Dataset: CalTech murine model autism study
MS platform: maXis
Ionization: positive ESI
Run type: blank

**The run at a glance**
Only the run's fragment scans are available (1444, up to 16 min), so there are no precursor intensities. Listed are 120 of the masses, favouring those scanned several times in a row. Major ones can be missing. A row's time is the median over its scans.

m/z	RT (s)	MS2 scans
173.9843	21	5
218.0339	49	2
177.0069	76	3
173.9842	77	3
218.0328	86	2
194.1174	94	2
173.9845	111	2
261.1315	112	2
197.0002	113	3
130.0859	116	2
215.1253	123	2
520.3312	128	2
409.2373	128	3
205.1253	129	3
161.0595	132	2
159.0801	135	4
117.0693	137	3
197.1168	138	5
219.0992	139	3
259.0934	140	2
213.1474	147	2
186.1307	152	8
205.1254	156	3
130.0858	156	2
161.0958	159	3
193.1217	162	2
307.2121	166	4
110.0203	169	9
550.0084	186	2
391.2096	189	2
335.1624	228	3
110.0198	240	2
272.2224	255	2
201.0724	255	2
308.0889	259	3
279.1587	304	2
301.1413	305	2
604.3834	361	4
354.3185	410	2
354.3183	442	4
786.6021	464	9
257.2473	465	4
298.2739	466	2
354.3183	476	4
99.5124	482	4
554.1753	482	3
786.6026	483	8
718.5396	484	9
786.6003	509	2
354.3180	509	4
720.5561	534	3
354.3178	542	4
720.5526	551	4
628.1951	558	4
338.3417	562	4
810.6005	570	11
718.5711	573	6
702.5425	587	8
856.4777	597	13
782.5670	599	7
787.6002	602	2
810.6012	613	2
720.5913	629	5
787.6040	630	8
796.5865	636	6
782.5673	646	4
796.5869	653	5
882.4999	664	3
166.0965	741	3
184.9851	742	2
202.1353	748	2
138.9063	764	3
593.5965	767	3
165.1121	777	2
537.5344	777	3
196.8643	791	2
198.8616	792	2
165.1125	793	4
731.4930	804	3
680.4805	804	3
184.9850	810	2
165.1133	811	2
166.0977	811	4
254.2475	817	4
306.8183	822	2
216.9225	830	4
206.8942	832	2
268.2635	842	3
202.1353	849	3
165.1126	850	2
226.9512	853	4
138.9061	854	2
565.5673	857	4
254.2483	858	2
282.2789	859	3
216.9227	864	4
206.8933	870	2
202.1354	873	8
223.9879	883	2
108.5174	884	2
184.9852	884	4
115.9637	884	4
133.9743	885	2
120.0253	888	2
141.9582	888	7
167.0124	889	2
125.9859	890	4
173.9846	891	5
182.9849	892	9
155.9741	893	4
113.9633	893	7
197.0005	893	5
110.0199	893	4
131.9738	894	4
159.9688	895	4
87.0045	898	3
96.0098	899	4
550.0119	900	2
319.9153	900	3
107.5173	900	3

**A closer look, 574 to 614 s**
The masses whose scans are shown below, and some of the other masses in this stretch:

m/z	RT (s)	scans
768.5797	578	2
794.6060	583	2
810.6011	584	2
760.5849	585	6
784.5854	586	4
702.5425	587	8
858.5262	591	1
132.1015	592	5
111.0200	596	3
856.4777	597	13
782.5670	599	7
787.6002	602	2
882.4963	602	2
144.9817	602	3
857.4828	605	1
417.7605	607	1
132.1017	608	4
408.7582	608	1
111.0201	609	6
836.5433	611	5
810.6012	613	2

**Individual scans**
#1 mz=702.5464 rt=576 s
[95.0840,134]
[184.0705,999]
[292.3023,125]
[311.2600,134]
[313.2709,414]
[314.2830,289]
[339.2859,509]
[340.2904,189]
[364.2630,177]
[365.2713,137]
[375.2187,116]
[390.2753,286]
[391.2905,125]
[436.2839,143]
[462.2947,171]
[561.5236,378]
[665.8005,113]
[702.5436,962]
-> Ion formula probably C39H77NO7P+.
Peak formulas, by exact mass: 313.2709 = C19H37O3+; 314.2830 = C22H36N+; 339.2859 = C21H39O3+; 390.2753 = C20H41NO4P+; 436.2839 = C21H43NO6P+; 462.2947 = C23H45NO6P+; 561.5236 = C37H69O3+ (C2H8NO4P lost); 702.5436 = precursor

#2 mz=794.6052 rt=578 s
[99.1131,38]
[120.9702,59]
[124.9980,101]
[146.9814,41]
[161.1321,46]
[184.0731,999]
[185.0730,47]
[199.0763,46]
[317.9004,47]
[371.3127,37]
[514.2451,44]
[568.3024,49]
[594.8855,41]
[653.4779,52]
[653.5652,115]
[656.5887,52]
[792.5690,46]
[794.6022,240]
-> Likely the lipid PC O-38:5 (C46H84NO7P, [M+H]+).
Peak formulas, by exact mass: 161.1321 = C12H17+; 184.0731 = C5H15NO4P+; 199.0763 = C13H11O2+; 794.6022 = precursor

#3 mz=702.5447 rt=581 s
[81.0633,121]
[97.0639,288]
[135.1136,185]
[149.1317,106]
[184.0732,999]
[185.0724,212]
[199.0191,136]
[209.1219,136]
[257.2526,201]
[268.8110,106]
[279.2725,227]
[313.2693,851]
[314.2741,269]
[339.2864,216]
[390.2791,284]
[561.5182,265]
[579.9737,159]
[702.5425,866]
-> Ion formula probably C39H77NO7P+.
Peak formulas, by exact mass: 97.0639 = C6H9O+; 149.1317 = C11H17+; 184.0732 = C5H15NO4P+; 339.2864 = C21H39O3+; 390.2791 = C20H41NO4P+; 702.5425 = precursor

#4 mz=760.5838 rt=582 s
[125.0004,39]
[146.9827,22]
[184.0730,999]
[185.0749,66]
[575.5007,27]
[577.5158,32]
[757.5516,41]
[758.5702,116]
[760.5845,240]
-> Likely formula C42H82NO8P ([M+H]+, ion C42H83NO8P+).
Peak formulas, by exact mass: 184.0730 = C5H15NO4P+; 760.5845 = precursor

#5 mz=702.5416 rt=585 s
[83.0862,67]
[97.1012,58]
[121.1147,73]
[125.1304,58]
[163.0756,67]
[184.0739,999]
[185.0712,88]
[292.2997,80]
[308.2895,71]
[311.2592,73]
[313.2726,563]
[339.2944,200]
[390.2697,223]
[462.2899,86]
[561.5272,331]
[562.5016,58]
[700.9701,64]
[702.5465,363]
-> Ion formula probably C39H77NO7P+.
Peak formulas, by exact mass: 83.0862 = C6H11+; 97.1012 = C7H13+; 163.0756 = C10H11O2+; 292.2997 = C20H38N+; 311.2592 = C19H35O3+; 313.2726 = C19H37O3+; 561.5272 = C37H69O3+ (C2H8NO4P lost); 702.5465 = precursor

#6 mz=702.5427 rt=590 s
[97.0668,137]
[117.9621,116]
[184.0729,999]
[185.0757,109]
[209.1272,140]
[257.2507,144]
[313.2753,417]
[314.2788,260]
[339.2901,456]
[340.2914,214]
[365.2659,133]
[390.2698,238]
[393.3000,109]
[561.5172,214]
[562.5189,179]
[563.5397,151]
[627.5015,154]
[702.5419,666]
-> Ion formula probably C39H77NO7P+. Class: Glycerophospholipids.
Peak formulas, by exact mass: 184.0729 = C5H15NO4P+; 339.2901 = C21H39O3+; 365.2659 = C22H37O4+; 393.3000 = C24H41O4+; 562.5189 = C36H68NO3+ (C3H9O4P lost); 563.5397 = C37H71O3+ (C2H6NO4P lost); 702.5419 = precursor

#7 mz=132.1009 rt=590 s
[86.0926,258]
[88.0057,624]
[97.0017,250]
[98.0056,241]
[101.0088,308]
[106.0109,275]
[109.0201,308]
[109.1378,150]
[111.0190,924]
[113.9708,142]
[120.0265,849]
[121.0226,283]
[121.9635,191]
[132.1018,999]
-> The ion is C6H14NO2+. A better scan would help confirm this. Some main peaks are unassigned, so the spectrum may be mixed.

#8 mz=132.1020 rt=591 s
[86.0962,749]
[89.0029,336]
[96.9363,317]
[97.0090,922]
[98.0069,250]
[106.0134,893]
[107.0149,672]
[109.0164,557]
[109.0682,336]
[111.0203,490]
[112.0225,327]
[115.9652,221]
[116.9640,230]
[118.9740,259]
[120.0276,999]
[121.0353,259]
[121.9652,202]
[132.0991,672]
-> Losses from the precursor: CH2O2 to 86.0962.

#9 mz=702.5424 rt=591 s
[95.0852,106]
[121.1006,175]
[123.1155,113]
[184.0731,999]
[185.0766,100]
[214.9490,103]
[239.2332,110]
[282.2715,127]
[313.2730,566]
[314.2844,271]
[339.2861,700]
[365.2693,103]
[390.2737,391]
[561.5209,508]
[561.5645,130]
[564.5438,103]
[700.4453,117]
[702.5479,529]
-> Ion formula probably C39H77NO7P+.
Peak formulas, by exact mass: 95.0852 = C7H11+; 121.1006 = C9H13+; 123.1155 = C9H15+; 184.0731 = C5H15NO4P+; 313.2730 = C19H37O3+; 314.2844 = C22H36N+; 339.2861 = C21H39O3+; 365.2693 = C22H37O4+; 390.2737 = C20H41NO4P+; 561.5209 = C37H69O3+ (C2H8NO4P lost); 702.5479 = precursor

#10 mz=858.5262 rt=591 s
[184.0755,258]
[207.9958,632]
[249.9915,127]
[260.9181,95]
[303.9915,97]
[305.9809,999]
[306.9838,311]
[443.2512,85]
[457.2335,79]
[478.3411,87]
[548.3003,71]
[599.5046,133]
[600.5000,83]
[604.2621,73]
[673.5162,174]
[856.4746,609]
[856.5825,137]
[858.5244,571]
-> Tentatively the lipid PS 40:6 (C46H78NO10P, [M+Na]+). A better scan would help confirm this.
Peak formulas, by exact mass: 184.0755 = C12H10NO+; 604.2621 = C29H44NNaO9P+; 858.5244 = precursor

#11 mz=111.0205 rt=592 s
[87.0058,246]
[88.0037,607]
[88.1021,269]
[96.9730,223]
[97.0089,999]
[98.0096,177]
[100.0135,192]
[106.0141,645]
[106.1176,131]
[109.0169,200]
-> Ion formula probably C2H8O3P+. A better scan would help confirm this. Some main peaks are unassigned, so the spectrum may be mixed.

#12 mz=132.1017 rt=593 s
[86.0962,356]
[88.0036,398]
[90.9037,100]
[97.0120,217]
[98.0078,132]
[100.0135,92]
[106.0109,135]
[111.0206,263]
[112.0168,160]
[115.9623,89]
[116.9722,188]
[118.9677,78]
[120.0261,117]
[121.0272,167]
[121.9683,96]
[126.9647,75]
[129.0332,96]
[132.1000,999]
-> Losses from the precursor: CH2O2 to 86.0962.

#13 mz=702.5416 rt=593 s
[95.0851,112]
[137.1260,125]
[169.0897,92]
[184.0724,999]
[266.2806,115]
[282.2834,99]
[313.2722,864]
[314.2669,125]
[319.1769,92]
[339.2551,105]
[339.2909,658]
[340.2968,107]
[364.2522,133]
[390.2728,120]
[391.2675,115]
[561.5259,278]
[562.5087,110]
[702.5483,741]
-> The ion is C39H77NO7P+.
Peak formulas, by exact mass: 95.0851 = C7H11+; 184.0724 = C5H15NO4P+; 313.2722 = C19H37O3+; 314.2669 = C18H36NO3+; 390.2728 = C20H41NO4P+; 561.5259 = C37H69O3+ (C2H8NO4P lost); 702.5483 = precursor

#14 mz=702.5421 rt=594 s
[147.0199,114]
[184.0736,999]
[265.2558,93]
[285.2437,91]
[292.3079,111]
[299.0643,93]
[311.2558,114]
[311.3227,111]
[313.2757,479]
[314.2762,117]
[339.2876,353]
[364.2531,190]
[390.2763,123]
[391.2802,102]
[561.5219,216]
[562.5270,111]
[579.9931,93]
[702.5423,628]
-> Ion formula probably C39H77NO7P+.
Peak formulas, by exact mass: 147.0199 = C5H8O3P+; 184.0736 = C5H15NO4P+; 285.2437 = C17H33O3+; 311.2558 = C19H35O3+; 339.2876 = C21H39O3+; 390.2763 = C20H41NO4P+; 561.5219 = C37H69O3+ (C2H8NO4P lost); 562.5270 = C33H73NO3P+ (C6H4O4 lost); 702.5423 = precursor

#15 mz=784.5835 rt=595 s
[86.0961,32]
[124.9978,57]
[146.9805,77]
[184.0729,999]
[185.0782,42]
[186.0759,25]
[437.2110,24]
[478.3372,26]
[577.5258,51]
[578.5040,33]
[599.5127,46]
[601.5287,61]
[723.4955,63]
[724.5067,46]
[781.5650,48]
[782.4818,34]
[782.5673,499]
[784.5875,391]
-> Likely formula C44H82NO8P ([M+H]+, ion C44H83NO8P+). Class: Glycerophospholipids.
Peak formulas, by exact mass: 184.0729 = C5H15NO4P+; 784.5875 = precursor

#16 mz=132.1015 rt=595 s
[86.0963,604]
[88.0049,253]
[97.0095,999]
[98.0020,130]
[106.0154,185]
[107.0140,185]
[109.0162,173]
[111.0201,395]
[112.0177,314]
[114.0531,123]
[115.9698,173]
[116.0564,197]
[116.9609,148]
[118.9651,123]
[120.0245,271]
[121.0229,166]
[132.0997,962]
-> Losses from the precursor: CH2O2 to 86.0963.

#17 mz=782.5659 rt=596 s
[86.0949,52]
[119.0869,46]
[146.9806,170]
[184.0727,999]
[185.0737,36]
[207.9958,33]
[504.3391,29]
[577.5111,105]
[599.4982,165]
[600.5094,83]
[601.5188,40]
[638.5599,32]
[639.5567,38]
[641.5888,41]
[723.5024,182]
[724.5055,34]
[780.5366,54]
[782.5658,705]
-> The ion is C42H82NNaO8P+.
Peak formulas, by exact mass: 146.9806 = C2H5NaO4P+; 782.5658 = precursor

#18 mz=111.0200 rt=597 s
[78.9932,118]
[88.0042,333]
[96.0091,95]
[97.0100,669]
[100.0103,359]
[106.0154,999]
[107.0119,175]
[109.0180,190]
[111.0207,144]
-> Ion formula probably C2H8O3P+. A better scan would help confirm this. Some main peaks are unassigned, so the spectrum may be mixed.

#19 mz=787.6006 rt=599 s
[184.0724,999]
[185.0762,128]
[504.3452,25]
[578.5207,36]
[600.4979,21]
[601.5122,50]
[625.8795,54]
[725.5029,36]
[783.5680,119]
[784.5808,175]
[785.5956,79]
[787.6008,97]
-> Ion formula probably C44H85NO8P+. The selected precursor is its M+1 isotope peak.

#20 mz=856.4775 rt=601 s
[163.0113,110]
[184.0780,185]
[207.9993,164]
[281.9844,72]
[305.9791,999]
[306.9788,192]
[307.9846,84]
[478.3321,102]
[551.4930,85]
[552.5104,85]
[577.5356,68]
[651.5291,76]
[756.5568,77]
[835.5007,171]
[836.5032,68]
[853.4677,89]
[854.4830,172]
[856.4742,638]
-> Unassigned.

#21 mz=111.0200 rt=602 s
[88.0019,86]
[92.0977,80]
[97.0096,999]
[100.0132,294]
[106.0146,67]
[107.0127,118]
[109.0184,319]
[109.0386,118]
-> Ion formula probably C2H8O3P+. A better scan would help confirm this. Some main peaks are unassigned, so the spectrum may be mixed.

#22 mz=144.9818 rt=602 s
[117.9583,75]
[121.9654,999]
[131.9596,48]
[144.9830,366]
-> Reads as inorganic or metal-containing ion.

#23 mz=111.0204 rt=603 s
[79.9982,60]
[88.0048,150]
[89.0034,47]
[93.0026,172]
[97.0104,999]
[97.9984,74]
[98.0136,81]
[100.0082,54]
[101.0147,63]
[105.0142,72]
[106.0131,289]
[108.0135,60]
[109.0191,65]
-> Ion formula probably C2H8O3P+. A better scan would help confirm this. Some main peaks are unassigned, so the spectrum may be mixed.

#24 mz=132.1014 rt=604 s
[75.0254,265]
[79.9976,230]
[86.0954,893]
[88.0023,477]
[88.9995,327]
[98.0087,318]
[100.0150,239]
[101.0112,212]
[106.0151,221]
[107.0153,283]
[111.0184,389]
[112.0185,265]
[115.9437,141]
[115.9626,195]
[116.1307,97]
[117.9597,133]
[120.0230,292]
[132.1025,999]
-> Likely formula C6H13NO2 ([M+H]+, ion C6H14NO2+). Some main peaks are unassigned, so the spectrum may be mixed.

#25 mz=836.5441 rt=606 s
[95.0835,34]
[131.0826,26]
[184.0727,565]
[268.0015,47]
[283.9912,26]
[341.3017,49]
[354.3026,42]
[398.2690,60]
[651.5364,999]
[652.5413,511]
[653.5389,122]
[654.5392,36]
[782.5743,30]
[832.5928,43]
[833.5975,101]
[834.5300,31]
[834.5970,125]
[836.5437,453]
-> The ion is C46H79NO10P+.

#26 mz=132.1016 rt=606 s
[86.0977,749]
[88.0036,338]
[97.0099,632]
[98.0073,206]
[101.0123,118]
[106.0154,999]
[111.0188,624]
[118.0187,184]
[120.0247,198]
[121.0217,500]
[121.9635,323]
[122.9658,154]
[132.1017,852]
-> The ion is C6H14NO2+. Some main peaks are unassigned, so the spectrum may be mixed.

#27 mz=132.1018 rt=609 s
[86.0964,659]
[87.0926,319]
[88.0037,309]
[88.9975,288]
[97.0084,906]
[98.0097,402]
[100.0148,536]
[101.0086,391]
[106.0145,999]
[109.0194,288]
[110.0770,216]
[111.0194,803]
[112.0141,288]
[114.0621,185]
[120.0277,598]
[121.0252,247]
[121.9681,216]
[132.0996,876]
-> Losses from the precursor: CH2O2 to 86.0964.

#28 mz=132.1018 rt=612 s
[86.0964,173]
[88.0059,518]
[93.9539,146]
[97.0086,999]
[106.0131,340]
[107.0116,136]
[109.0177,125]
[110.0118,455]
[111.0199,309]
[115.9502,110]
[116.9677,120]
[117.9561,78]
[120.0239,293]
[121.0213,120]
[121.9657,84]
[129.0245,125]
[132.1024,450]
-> Likely formula C6H13NO2 ([M+H]+, ion C6H14NO2+). Some main peaks are unassigned, so the spectrum may be mixed.

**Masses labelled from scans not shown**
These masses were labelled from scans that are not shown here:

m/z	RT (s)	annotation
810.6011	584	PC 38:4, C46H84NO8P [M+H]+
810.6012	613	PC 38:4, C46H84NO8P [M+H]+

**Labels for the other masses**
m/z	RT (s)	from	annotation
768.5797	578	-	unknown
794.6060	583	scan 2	likely PC O-38:5, C46H84NO7P [M+H]+
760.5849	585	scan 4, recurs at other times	probably C42H82NO8P [M+H]+ (perhaps background, or a peak's tail)
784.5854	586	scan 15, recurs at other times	probably C44H82NO8P [M+H]+ (perhaps background, or a peak's tail)
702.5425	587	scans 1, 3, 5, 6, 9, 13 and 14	tentatively C39H77NO7P+
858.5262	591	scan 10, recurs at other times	tentatively PS 40:6, C46H78NO10P [M+Na]+ (perhaps background, or a peak's tail)
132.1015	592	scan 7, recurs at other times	probably C6H14NO2+ (the spectrum may be mixed) (perhaps background, or a peak's tail)
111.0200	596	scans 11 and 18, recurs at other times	tentatively C2H8O3P+ (the spectrum may be mixed) (perhaps background, or a peak's tail)
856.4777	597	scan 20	unknown
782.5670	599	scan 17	C42H82NNaO8P+
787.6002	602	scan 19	perhaps an isotope peak of C44H85NO8P+
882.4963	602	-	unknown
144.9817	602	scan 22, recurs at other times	probably an inorganic or metal-containing ion (perhaps background, or a peak's tail)
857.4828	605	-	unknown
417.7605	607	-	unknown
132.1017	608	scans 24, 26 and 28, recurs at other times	probably C6H13NO2 [M+H]+ (the spectrum may be mixed) (perhaps background, or a peak's tail)
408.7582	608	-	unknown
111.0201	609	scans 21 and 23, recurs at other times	tentatively C2H8O3P+ (the spectrum may be mixed) (perhaps background, or a peak's tail)
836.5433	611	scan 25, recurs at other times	probably C46H79NO10P+ (perhaps background, or a peak's tail)